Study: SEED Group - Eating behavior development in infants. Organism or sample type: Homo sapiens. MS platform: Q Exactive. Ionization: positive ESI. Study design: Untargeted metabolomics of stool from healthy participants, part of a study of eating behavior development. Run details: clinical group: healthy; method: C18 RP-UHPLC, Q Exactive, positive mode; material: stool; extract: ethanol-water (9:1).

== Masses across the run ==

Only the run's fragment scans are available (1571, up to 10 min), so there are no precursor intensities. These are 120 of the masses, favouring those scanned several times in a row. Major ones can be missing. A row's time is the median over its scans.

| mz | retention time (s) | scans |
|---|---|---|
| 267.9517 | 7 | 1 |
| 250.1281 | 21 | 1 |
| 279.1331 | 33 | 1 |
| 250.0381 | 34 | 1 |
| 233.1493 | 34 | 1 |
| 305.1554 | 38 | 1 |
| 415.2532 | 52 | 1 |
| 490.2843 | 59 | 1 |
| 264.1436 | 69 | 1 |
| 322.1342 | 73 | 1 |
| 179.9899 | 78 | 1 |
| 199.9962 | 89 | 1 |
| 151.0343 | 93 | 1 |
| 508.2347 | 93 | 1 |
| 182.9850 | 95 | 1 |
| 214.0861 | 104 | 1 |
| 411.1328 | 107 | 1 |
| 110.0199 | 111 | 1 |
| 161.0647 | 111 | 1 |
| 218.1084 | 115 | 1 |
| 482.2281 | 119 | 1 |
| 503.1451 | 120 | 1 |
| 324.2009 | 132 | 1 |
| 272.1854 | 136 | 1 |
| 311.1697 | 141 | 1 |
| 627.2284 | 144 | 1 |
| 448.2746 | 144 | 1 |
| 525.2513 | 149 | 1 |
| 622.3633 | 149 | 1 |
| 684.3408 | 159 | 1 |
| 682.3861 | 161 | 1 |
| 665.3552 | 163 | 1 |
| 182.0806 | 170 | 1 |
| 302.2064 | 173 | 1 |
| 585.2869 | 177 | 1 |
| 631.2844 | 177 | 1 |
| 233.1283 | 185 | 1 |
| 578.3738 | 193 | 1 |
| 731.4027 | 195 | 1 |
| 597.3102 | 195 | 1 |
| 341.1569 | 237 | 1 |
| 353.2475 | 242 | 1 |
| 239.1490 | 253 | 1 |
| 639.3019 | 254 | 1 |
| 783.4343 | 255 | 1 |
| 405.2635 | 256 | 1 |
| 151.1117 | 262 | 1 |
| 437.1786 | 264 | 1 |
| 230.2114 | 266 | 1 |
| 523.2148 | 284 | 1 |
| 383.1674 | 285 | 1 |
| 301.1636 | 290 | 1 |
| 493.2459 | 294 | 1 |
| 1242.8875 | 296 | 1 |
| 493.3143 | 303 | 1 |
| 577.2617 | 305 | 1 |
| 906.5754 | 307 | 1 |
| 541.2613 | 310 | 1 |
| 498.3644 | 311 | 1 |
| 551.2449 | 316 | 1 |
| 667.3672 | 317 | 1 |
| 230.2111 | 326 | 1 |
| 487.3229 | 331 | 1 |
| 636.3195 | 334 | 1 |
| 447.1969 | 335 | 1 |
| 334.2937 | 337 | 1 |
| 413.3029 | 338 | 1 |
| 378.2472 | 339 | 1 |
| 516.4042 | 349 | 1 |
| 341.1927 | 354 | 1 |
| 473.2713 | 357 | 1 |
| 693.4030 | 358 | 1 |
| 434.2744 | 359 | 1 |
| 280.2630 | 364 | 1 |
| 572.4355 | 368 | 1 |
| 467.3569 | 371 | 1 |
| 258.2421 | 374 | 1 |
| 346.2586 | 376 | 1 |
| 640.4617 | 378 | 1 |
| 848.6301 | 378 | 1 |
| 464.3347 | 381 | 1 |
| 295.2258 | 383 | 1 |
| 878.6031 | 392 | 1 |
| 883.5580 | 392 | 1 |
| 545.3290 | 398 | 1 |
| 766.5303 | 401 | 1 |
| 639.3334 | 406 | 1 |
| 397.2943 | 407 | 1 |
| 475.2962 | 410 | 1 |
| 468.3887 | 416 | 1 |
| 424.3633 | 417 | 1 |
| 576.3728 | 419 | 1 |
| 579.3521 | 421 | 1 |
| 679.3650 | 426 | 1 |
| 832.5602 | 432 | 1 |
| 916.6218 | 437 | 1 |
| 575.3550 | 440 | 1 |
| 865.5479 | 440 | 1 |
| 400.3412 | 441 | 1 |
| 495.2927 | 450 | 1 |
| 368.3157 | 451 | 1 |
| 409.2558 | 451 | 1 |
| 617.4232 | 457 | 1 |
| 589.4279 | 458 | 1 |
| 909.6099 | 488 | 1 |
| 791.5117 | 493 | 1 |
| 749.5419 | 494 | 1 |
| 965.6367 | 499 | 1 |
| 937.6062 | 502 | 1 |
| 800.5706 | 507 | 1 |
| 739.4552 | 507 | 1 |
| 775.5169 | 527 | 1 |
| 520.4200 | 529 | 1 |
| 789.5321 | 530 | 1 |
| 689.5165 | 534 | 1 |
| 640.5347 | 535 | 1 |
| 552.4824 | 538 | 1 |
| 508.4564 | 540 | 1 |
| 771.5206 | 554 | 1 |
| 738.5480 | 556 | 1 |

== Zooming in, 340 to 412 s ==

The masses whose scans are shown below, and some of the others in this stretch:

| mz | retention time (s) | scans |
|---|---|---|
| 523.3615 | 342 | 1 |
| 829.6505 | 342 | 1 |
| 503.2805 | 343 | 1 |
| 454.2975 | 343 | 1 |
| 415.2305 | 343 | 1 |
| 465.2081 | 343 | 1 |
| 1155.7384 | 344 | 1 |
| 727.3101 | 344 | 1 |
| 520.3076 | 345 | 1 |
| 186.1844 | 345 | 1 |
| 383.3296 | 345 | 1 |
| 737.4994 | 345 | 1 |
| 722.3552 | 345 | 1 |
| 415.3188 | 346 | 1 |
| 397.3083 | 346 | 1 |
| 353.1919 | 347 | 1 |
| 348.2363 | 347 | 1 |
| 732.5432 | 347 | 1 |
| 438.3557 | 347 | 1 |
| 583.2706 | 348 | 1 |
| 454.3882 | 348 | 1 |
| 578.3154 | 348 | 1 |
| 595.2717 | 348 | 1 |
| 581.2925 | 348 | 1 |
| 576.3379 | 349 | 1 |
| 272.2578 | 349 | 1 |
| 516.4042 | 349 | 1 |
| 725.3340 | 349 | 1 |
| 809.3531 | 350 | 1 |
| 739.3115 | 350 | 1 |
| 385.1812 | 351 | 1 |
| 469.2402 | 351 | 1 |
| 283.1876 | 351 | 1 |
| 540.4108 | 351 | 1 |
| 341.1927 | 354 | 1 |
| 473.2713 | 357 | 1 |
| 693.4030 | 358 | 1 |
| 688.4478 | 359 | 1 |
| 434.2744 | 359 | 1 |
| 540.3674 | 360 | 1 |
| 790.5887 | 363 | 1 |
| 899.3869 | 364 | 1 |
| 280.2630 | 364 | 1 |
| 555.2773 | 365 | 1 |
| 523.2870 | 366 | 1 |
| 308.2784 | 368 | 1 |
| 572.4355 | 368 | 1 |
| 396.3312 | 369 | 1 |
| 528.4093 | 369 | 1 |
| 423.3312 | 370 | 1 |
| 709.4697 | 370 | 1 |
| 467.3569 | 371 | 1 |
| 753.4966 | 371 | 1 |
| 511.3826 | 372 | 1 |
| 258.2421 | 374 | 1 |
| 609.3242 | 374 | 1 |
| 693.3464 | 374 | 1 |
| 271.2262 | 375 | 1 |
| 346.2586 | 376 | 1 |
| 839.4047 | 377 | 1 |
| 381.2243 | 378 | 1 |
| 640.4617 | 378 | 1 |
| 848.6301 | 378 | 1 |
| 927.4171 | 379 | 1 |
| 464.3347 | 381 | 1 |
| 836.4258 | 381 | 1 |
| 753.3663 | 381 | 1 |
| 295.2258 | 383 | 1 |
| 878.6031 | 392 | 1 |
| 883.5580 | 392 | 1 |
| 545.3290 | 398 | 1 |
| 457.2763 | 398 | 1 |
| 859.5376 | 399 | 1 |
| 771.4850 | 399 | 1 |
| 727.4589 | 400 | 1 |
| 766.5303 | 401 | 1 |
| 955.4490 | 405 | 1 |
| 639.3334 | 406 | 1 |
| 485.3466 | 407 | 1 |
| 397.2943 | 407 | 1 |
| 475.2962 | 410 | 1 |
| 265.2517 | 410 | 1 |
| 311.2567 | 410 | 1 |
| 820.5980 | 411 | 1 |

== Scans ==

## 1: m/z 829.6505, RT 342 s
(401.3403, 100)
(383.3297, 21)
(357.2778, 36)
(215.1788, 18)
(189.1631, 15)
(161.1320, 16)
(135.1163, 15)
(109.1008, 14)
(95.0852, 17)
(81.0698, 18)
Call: Fragments with one fitting formula: 161.1320 C12H17+, 135.1163 C10H15+, 109.1008 C8H13+, 95.0852 C7H11+, 81.0698 C6H9+. No confident formula. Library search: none.

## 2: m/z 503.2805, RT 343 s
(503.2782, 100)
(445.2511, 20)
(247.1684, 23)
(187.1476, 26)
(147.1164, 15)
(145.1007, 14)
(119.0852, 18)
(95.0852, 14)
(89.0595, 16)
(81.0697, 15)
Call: Fragments with one fitting formula: 147.1164 C11H15+, 145.1007 C11H13+, 119.0852 C9H11+, 95.0852 C7H11+, 89.0595 C4H9O2+, 81.0697 C6H9+. Possible markers: 89.0595 (polyethylene glycol unit). No confident formula. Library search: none.

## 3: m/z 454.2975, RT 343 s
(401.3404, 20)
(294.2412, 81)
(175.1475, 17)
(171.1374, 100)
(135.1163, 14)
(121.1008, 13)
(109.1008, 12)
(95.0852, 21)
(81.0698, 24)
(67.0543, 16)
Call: Ion formula probably C25H44NO4S+. (p = 0.56).
Peaks: 67.0543 C5H7+; 81.0698 C6H9+; 95.0852 C7H11+; 109.1008 C8H13+; 121.1008 C9H13+; 135.1163 C10H15+; 171.1374 C10H19O2+; 175.1475 C13H19+; 294.2412 C18H32NO2+

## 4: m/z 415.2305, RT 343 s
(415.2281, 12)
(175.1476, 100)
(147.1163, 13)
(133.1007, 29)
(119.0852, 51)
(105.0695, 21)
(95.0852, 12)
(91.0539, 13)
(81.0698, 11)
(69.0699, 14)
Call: Ion C21H35O8+, likely [M+H]+ of C21H34O8; structure open. (p = 0.89).
Ranked candidates for C21H34O8 [M+H]+: 0.11 CC(=O)OC(C)C=CC1=C(C)CC(OC2OC(CO)C(O)C(O)C2O)CC1(C)C (in silico); 0.89 other
Peaks: 69.0699 C5H9+; 81.0698 C6H9+; 91.0539 C7H7+; 95.0852 C7H11+; 105.0695 C8H9+; 119.0852 C9H11+; 147.1163 C11H15+; 175.1476 C13H19+; 415.2281 precursor

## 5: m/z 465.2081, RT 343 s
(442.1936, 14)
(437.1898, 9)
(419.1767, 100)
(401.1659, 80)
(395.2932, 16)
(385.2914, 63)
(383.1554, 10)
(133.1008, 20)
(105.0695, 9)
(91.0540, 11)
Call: Fragments with one fitting formula: 105.0695 C8H9+, 91.0540 C7H7+. No confident formula. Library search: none.

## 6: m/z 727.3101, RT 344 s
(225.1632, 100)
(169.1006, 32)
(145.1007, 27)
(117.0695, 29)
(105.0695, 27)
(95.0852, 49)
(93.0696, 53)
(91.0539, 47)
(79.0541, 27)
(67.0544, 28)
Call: Fragments with one fitting formula: 169.1006 C13H13+, 145.1007 C11H13+, 117.0695 C9H9+, 105.0695 C8H9+, 95.0852 C7H11+, 93.0696 C7H9+, 91.0539 C7H7+, 79.0541 C6H7+, 67.0544 C5H7+. Possible markers: 91.0539 (benzyl or tropylium). Tentative formulas, best first: C42H47O11+, score 0.50; C30H51N2O18+, score 0.09. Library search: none.

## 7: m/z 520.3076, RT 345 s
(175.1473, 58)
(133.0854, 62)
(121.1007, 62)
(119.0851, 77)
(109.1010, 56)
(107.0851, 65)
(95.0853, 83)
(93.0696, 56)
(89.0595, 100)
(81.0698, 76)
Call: Ion formula C23H47NNaO10+; adduct and structure open. Another ion of the same compound would help confirm this. (p = 0.93).
Peaks: 81.0698 C6H9+; 89.0595 C4H9O2+; 93.0696 C7H9+; 95.0853 C7H11+; 107.0851 C8H11+; 109.1010 C8H13+; 119.0851 C9H11+; 121.1007 C9H13+; 175.1473 C13H19+

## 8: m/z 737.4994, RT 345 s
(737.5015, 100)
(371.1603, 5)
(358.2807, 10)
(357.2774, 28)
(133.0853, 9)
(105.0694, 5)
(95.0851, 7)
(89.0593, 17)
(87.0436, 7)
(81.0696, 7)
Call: Likely PPG (12), CC(O)COC(C)COC(C)COC(C)COC(C)COC(C)COC(C)COC(C)COC(C)COC(C)COC(C)COC(C)CO (C36H74O13, [M+Na]+). (p = 0.76). Likely class: Organooxygen compounds. Another ion of the same compound would help confirm this.
Peaks: 81.0696 C6H9+; 87.0436 C4H7O2+; 89.0593 C4H9O2+ (*COC(C)CO); 95.0851 C7H11+; 105.0694 C8H9+; 737.5015 precursor

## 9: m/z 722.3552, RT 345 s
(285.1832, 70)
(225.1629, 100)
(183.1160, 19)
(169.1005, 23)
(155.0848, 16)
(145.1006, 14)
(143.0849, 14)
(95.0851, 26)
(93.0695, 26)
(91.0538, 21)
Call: Fragments with one fitting formula: 169.1005 C13H13+, 155.0848 C12H11+, 145.1006 C11H13+, 143.0849 C11H11+, 95.0851 C7H11+, 93.0695 C7H9+, 91.0538 C7H7+. Possible markers: 91.0538 (benzyl or tropylium). Tentative formulas, best first: C33H56NO16+, score 0.13. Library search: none.

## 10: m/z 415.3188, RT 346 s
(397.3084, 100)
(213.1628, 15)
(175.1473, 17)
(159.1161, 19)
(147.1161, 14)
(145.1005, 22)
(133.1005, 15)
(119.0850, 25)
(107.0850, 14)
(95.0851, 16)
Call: Level 2: trihydroxycholestanoic acid | C27H46O5 | [M+H-2H2O]+ | CC(CCCC(C)C1CCC2C3C(O)CC4CC(O)CCC4(C)C3CC(O)C12C)C(=O)O No standard was run, so an isomer is possible. Belongs to Steroids and steroid derivatives.
Peaks: 95.0851 C7H11+; 107.0850 C8H11+; 119.0850 C9H11+; 145.1005 C11H13+; 147.1161 C11H15+; 159.1161 C12H15+; 175.1473 C13H19+; 213.1628 C16H21+; 397.3084 C27H41O2+

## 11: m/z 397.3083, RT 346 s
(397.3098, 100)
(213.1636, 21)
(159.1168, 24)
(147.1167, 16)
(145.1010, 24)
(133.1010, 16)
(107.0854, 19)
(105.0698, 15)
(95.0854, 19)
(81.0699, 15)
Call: Ion formula C27H41O2+; adduct and structure open. (p = 1.00). Likely class: Steroids and steroid derivatives.
Peaks: 81.0699 C6H9+; 95.0854 C7H11+; 105.0698 C8H9+; 107.0854 C8H11+; 145.1010 C11H13+; 147.1167 C11H15+; 159.1168 C12H15+; 213.1636 C16H21+; 397.3098 precursor

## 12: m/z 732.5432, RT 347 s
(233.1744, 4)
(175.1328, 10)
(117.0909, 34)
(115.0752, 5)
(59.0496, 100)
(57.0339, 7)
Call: Elutes with scan 8, and the two masses fit one molecule, C36H74O13, as [M+Na]+ there and [M+NH4]+ here. [M+NH4]+ of C36H74O13: PPG (12), CC(O)COC(C)COC(C)COC(C)COC(C)COC(C)COC(C)COC(C)COC(C)COC(C)COC(C)COC(C)CO. (p = 0.95). Likely class: Organooxygen compounds.
Ranked candidates for C36H74O13 [M+NH4]+: 0.95 PPG (12), CC(O)COC(C)COC(C)COC(C)COC(C)COC(C)COC(C)COC(C)COC(C)COC(C)COC(C)COC(C)CO; 0.05 other
Peaks: 57.0339 C3H5O+; 59.0496 C3H7O+; 115.0752 C6H11O2+; 117.0909 C6H13O2+; 175.1328 C9H19O3+

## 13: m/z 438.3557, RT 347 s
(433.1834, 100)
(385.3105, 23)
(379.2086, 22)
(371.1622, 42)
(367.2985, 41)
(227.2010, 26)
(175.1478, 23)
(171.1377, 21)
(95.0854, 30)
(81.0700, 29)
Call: Ion formula C26H48NO4+; adduct and structure open. (p = 0.93).
Peaks: 81.0700 C6H9+; 95.0854 C7H11+; 171.1377 C10H19O2+; 175.1478 C13H19+; 227.2010 C14H27O2+; 367.2985 C26H39O+; 385.3105 C26H41O2+

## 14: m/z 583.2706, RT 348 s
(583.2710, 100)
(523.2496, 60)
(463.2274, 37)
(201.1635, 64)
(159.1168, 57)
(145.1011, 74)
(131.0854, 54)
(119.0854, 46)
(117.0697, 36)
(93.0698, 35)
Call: Losses from the precursor: C2H4O2 to 523.2496. Fragments with one fitting formula: 159.1168 C12H15+, 145.1011 C11H13+, 131.0854 C10H11+, 119.0854 C9H11+, 117.0697 C9H9+, 93.0698 C7H9+. Tentative formulas, best first: C24H43N2O14+, score 0.42. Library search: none.

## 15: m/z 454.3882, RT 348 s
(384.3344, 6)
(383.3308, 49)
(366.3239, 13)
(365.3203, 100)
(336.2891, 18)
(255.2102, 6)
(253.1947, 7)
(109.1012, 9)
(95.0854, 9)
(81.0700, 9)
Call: Ion C27H52NO4+, likely [M+NH4]+ of C27H48O4; structure open. (p = 0.98). Likely class: Steroids and steroid derivatives.
Ranked candidates for C27H48O4 [M+NH4]+: 0.11 Cholestane-3,7,12,25-tetrol, CC(CCCC(C)(C)O)C1CCC2C3C(O)CC4CC(O)CCC4(C)C3CC(O)C12C; 0.08 5beta-cholestane-3alpha,7alpha,12alpha,26-tetrol, CC(CO)CCCC(C)C1CCC2C3C(O)CC4CC(O)CCC4(C)C3CC(O)C12C; 0.05 5beta-cholestane-3alpha,7alpha,12alpha,24-tetrol, CC(C)C(O)CCC(C)C1CCC2C3C(O)CC4CC(O)CCC4(C)C3CC(O)C12C; 0.03 5beta-Cholestane-3alpha,7alpha,12alpha,23-tetrol, CC(C)CC(O)CC(C)C1CCC2C3C(O)CC4CC(O)CCC4(C)C3CC(O)C12C; 0.73 other
Peaks: 81.0700 C6H9+; 95.0854 C7H11+; 109.1012 C8H13+; 336.2891 C21H38NO2+; 365.3203 C27H41+; 383.3308 C27H43O+

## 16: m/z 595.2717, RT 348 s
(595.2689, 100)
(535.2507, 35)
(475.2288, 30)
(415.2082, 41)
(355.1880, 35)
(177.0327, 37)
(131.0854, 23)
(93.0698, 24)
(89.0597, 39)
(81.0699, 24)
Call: Ion formula probably C28H44NaO12+. Another ion of the same compound would help confirm this. (p = 0.59).
Peaks: 81.0699 C6H9+; 89.0597 C4H9O2+; 93.0698 C7H9+; 131.0854 C10H11+; 355.1880 C20H28NaO4+; 415.2082 C22H32NaO6+; 475.2288 C24H36NaO8+; 535.2507 C26H40NaO10+; 595.2689 precursor

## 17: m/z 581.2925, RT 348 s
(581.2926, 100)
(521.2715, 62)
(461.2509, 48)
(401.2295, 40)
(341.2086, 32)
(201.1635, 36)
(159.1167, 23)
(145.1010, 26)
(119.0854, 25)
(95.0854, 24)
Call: Ion C28H46NaO11+, likely [M+Na]+ of C28H46O11; structure open. Another ion of the same compound would help confirm this. (p = 0.76).
Peaks: 95.0854 C7H11+; 119.0854 C9H11+; 145.1010 C11H13+; 159.1167 C12H15+; 201.1635 C15H21+; 341.2086 C20H30NaO3+; 401.2295 C22H34NaO5+; 521.2715 C26H42NaO9+; 581.2926 precursor

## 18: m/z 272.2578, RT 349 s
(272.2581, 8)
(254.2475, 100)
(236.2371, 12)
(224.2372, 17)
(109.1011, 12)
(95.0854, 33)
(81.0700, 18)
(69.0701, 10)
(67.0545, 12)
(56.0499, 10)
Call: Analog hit: SPB 17:1;O2 | [M+H]+ | delta -14.0157 | -CH2. Ion C16H34NO2+, neutral C16H33NO2. Most simply one CH2 fewer (demethylated form or lower homolog), position undetermined. The scaffold is a hypothesis.
Peaks: 56.0499 C3H6N+; 67.0545 C5H7+; 69.0701 C5H9+; 81.0700 C6H9+; 95.0854 C7H11+; 109.1011 C8H13+; 224.2372 C15H30N+; 236.2371 C16H30N+; 254.2475 C16H32NO+; 272.2581 precursor

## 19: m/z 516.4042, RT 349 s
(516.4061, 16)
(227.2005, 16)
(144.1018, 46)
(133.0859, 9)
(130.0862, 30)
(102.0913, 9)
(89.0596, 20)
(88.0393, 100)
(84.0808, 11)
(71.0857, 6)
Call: Ion formula probably C32H54NO4+. (p = 0.78).
Peaks: 71.0857 C5H11+; 84.0808 C5H10N+; 88.0393 C3H6NO2+; 102.0913 C5H12NO+; 130.0862 C6H12NO2+; 144.1018 C7H14NO2+; 227.2005 C14H27O2+; 516.4061 precursor

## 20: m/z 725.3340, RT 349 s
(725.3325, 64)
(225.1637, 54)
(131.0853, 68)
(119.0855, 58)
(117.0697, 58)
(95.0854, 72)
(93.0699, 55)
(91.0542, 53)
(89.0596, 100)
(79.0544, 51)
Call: Fragments with one fitting formula: 131.0853 C10H11+, 119.0855 C9H11+, 117.0697 C9H9+, 95.0854 C7H11+, 93.0699 C7H9+, 91.0542 C7H7+, 89.0596 C4H9O2+, 79.0544 C6H7+. Possible markers: 91.0542 (benzyl or tropylium), 89.0596 (polyethylene glycol unit). Tentative formulas, best first: C31H53N2O17+, score 0.22; C36H53O15+, score 0.16; C34H54NaO15+, score 0.08. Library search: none.

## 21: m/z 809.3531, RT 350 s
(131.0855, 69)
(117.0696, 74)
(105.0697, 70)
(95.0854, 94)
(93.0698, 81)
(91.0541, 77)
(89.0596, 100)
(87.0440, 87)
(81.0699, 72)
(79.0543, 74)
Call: Fragments with one fitting formula: 131.0855 C10H11+, 117.0696 C9H9+, 105.0697 C8H9+, 95.0854 C7H11+, 93.0698 C7H9+, 91.0541 C7H7+, 89.0596 C4H9O2+, 87.0440 C4H7O2+, 81.0699 C6H9+, 79.0543 C6H7+. Possible markers: 91.0541 (benzyl or tropylium), 89.0596 (polyethylene glycol unit). No confident formula. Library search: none.

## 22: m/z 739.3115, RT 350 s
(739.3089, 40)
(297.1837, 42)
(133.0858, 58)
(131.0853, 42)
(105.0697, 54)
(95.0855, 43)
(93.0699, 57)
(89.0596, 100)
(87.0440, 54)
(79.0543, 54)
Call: Tentative formulas, best first: C31H51N2O18+, score 0.69; C43H47O11+, score 0.17; C34H52NaO16+, score 0.13. Under C31H51N2O18+: fragments: 297.1837 C20H25O2+, 131.0853 C10H11+, 105.0697 C8H9+, 95.0855 C7H11+, 93.0699 C7H9+, 89.0596 C4H9O2+, 87.0440 C4H7O2+, 79.0543 C6H7+. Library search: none.

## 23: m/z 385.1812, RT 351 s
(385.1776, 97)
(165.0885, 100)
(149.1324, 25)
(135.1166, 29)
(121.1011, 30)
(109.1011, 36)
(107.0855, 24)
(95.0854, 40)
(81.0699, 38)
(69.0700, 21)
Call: Fragments with one fitting formula: 149.1324 C11H17+, 135.1166 C10H15+, 121.1011 C9H13+, 109.1011 C8H13+, 107.0855 C8H11+, 95.0854 C7H11+, 81.0699 C6H9+, 69.0700 C5H9+. No confident formula. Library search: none.

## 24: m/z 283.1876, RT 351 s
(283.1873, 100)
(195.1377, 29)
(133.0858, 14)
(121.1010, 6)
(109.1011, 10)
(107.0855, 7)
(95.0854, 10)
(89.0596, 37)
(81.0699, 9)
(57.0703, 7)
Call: Ion C14H28NaO4+, likely [M+Na]+ of C14H28O4; structure open. (p = 0.88).
Peaks: 57.0703 C4H9+; 81.0699 C6H9+; 95.0854 C7H11+; 107.0855 C8H11+; 109.1011 C8H13+; 121.1010 C9H13+; 195.1377 C12H19O2+; 283.1873 precursor

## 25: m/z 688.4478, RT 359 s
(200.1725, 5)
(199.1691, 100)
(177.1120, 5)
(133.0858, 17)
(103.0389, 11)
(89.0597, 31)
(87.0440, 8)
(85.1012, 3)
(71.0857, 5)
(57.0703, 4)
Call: Ion C32H66NO14+, likely [M+NH4]+ of C32H62O14; structure open. (p = 0.99). Likely class: Carboxylic acids and derivatives.
Ranked candidates for C32H62O14 [M+NH4]+: 0.50 CCCCCCCCCC(=O)OCCOCCOCCOCCOCCOCCOCCOCCOCCOCCOCC(=O)O; 0.05 CCCCCCCCCC(=O)OCCOC(=O)COCCOCCOCCOCCOCCOCCOCCOCCOCCO (in silico); 0.45 other
Peaks: 71.0857 C5H11+; 87.0440 C4H7O2+; 89.0597 C4H9O2+; 103.0389 C4H7O3+; 177.1120 C8H17O4+; 199.1691 C12H23O2+

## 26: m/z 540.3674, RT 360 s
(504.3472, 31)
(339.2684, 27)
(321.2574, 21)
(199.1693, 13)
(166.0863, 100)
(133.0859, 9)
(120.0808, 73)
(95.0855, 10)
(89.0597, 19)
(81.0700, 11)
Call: [M+H]+ of Phe-DCA (C33H49NO5); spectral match. CC(CCC(=O)NC(Cc1ccccc1)C(=O)O)C1CCC2C3CCC4CC(O)CCC4(C)C3CC(O)C12C Alternative with the same formula: Phe-HDCA (CC(CCC(=O)NC(Cc1ccccc1)C(=O)O)C1CCC2C3CC(O)C4CC(O)CCC4(C)C3CCC12C).
Peaks: 81.0700 C6H9+; 95.0855 C7H11+; 120.0808 C8H10N+; 166.0863 C9H12NO2+; 321.2574 C24H33+; 339.2684 C24H35O+; 504.3472 C33H46NO3+

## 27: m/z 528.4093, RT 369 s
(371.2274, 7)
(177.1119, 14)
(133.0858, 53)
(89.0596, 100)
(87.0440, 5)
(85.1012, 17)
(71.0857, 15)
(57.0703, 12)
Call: Likely CCCCCCCCCCOCCOCCOCCOCCOCCOCCOCCOCCO or a close isomer (C26H54O9, [M+NH4]+). (p = 0.71). Likely class: Organooxygen compounds.
Peaks: 57.0703 C4H9+; 71.0857 C5H11+; 85.1012 C6H13+; 87.0440 C4H7O2+; 89.0596 C4H9O2+; 177.1119 C8H17O4+; 371.2274 C16H35O9+

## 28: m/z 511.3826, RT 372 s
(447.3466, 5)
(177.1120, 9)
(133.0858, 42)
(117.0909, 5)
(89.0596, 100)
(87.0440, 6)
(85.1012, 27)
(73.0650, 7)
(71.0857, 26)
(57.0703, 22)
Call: Appears at about the same time as scan 27, and together they fit one molecule, C26H54O9, as [M+NH4]+ there and [M+H]+ here. The ion is then C26H55O9+.
Ranked candidates for C26H54O9 [M+H]+: 0.43 CCCCCCCCCCOCCOCCOCCOCCOCCOCCOCCOCCO; 0.57 other
Peaks: 57.0703 C4H9+; 71.0857 C5H11+; 73.0650 C4H9O+; 85.1012 C6H13+; 87.0440 C4H7O2+; 89.0596 C4H9O2+; 117.0909 C6H13O2+; 177.1120 C8H17O4+

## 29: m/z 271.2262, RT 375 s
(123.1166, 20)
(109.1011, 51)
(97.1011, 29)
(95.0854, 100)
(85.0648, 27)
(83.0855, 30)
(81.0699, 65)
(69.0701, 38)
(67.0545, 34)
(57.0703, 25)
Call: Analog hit: FA 18:2;O | [M+H]+ | delta -26.0157 | -C2H2. Ion C16H31O3+, neutral C16H30O3. Reads as C2H2 fewer. Treat the relationship as a lead only.
Peaks: 57.0703 C4H9+; 67.0545 C5H7+; 69.0701 C5H9+; 81.0699 C6H9+; 83.0855 C6H11+; 85.0648 C5H9O+; 95.0854 C7H11+; 97.1011 C7H13+; 109.1011 C8H13+; 123.1166 C9H15+

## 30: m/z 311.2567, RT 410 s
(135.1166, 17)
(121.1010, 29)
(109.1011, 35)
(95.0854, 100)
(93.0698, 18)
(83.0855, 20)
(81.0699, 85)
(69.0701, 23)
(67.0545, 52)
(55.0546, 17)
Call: Ion formula C19H35O3+; adduct and structure open. (p = 1.00). Likely class: Fatty Acyls.
Peaks: 55.0546 C4H7+; 67.0545 C5H7+; 69.0701 C5H9+; 81.0699 C6H9+; 83.0855 C6H11+; 93.0698 C7H9+; 95.0854 C7H11+; 109.1011 C8H13+; 121.1010 C9H13+; 135.1166 C10H15+

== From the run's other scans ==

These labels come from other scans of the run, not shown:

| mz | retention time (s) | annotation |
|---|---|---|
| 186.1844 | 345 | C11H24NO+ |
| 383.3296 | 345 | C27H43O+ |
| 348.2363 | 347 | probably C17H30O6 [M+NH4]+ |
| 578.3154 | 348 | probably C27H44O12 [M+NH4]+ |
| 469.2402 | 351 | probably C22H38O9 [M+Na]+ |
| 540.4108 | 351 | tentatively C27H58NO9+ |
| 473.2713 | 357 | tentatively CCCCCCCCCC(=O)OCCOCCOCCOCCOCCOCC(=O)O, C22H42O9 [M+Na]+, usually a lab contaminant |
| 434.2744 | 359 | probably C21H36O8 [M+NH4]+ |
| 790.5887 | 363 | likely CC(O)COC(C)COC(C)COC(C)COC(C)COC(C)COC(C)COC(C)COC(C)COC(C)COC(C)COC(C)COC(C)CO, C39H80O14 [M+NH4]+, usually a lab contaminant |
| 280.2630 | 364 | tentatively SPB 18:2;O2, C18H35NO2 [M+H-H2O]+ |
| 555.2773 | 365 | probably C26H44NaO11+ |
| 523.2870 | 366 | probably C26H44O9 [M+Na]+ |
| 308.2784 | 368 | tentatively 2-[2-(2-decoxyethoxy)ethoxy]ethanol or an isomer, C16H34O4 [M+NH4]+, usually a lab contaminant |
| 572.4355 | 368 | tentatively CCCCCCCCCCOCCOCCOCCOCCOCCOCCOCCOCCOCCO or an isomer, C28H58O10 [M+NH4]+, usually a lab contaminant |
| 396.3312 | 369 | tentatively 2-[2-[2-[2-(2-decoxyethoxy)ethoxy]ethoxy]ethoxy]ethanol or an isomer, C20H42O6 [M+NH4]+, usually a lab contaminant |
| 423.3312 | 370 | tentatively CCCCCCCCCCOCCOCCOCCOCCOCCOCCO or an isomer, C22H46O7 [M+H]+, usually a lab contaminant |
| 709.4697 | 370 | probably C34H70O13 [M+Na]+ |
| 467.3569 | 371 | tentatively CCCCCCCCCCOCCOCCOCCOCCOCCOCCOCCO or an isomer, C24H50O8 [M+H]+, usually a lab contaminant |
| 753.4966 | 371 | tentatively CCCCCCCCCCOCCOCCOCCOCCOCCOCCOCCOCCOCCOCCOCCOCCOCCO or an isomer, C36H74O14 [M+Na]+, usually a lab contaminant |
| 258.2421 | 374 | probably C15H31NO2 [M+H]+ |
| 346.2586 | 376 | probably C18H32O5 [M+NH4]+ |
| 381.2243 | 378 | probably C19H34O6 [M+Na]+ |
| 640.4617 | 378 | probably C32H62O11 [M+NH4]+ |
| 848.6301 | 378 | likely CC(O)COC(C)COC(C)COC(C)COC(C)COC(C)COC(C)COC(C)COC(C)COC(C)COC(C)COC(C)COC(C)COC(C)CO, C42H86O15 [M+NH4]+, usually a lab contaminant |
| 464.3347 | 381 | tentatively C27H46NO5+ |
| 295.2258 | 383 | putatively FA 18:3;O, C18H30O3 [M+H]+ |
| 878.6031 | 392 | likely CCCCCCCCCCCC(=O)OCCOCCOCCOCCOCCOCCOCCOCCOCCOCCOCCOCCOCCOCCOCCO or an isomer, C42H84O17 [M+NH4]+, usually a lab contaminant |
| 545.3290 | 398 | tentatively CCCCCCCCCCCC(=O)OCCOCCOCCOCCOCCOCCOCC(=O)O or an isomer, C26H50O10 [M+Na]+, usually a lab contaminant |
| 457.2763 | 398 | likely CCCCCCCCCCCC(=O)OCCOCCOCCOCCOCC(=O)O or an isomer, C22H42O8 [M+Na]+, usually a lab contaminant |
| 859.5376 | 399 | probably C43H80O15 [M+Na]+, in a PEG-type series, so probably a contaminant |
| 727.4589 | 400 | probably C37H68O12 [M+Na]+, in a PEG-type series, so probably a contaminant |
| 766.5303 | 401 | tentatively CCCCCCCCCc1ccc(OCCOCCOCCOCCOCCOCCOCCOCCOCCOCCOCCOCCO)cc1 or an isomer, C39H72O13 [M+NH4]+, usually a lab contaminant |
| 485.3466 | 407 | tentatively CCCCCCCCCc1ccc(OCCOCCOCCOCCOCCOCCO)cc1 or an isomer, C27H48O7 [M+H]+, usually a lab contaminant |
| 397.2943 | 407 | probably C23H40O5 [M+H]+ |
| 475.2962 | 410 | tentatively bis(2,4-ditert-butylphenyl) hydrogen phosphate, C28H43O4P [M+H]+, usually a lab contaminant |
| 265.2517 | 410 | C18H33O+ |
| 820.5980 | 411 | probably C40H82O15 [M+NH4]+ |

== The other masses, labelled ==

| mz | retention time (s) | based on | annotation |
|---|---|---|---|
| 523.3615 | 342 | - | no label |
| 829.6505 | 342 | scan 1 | no label |
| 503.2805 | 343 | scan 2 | no label |
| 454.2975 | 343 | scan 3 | tentatively C25H44NO4S+ |
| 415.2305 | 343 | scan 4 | probably C21H34O8 [M+H]+ |
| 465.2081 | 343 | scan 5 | no label |
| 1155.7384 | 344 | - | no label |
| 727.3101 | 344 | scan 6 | no label |
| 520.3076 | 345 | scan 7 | probably C23H47NNaO10+ |
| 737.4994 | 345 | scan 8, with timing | probably [M+Na]+ of the molecule that gives 732.5432 (PPG (12)), usually a lab contaminant |
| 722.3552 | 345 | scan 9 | no label |
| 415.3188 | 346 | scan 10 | putatively trihydroxycholestanoic acid, C27H46O5 [M+H-2H2O]+ |
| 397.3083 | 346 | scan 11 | C27H41O2+ |
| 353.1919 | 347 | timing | probably [M+Na]+ of the molecule that gives 348.2363 (C17H30O6) |
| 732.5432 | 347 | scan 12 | PPG (12), C36H74O13 [M+NH4]+, usually a lab contaminant |
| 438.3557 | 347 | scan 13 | C26H48NO4+ |
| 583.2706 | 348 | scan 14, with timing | probably [M+Na]+ of the molecule that gives 578.3154 (C27H44O12) |
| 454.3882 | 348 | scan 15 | probably C27H48O4 [M+NH4]+ |
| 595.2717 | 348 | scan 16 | tentatively C28H44NaO12+ |
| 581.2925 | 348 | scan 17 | probably C28H46O11 [M+Na]+ |
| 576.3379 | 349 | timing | probably [M+NH4]+ of the molecule that gives 581.2925 (C28H46O11) |
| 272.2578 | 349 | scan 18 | probably C16H33NO2 [M+H]+ |
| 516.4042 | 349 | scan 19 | tentatively C32H54NO4+ |
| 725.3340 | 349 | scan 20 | no label |
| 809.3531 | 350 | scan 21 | no label |
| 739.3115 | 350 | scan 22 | no label |
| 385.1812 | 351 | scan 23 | no label |
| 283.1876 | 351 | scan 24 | probably C14H28O4 [M+Na]+ |
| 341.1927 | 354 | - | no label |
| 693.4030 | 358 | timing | probably [M+Na]+ of the molecule that gives 688.4478 (C32H62O14) |
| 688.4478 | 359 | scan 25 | probably C32H62O14 [M+NH4]+ |
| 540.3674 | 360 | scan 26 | putatively Phe-DCA or an isomer, C33H49NO5 [M+H]+ |
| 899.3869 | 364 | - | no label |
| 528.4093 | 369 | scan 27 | likely CCCCCCCCCCOCCOCCOCCOCCOCCOCCOCCOCCO or an isomer, C26H54O9 [M+NH4]+, usually a lab contaminant |
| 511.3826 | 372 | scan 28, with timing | probably [M+H]+ of the molecule that gives 528.4093 (likely CCCCCCCCCCOCCOCCOCCOCCOCCOCCOCCOCCO or an isomer), usually a lab contaminant |
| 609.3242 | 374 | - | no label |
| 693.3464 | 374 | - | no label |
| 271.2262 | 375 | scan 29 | probably C16H30O3 [M+H]+ |
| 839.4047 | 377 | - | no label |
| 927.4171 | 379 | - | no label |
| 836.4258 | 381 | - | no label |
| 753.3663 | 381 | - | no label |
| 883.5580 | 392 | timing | probably [M+Na]+ of the molecule that gives 878.6031 (C42H84O17), usually a lab contaminant |
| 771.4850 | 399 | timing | probably [M+Na]+ of the molecule that gives 766.5303 (C39H72O13), usually a lab contaminant |
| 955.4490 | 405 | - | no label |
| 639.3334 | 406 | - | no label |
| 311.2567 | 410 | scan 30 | C19H35O3+ |

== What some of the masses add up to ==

- At 347 s, 2 masses probably come from one molecule, C17H30O6: 348.2363 [M+NH4]+ and 353.1919 [M+Na]+.
- At 347 s, 2 masses probably come from one molecule, PPG (12) (C36H74O13), usually a lab contaminant: 732.5432 [M+NH4]+ and 737.4994 [M+Na]+.
- At 348 s, 2 masses probably come from one molecule, C27H44O12: 578.3154 [M+NH4]+ and 583.2706 [M+Na]+.
- At 348 s, 2 masses probably come from one molecule, C28H46O11: 581.2925 [M+Na]+ and 576.3379 [M+NH4]+.
- At 359 s, 2 masses probably come from one molecule, C32H62O14: 688.4478 [M+NH4]+ and 693.4030 [M+Na]+.
- At 369 s, 2 masses probably come from one molecule, likely CCCCCCCCCCOCCOCCOCCOCCOCCOCCOCCOCCO or an isomer (C26H54O9), usually a lab contaminant: 528.4093 [M+NH4]+ and 511.3826 [M+H]+.
- At 392 s, 2 masses probably come from one molecule, likely CCCCCCCCCCCC(=O)OCCOCCOCCOCCOCCOCCOCCOCCOCCOCCOCCOCCOCCOCCOCCO or an isomer (C42H84O17), usually a lab contaminant: 878.6031 [M+NH4]+ and 883.5580 [M+Na]+.
- At 401 s, 2 masses probably come from one molecule, tentatively CCCCCCCCCc1ccc(OCCOCCOCCOCCOCCOCCOCCOCCOCCOCCOCCOCCO)cc1 or an isomer (C39H72O13), usually a lab contaminant: 766.5303 [M+NH4]+ and 771.4850 [M+Na]+.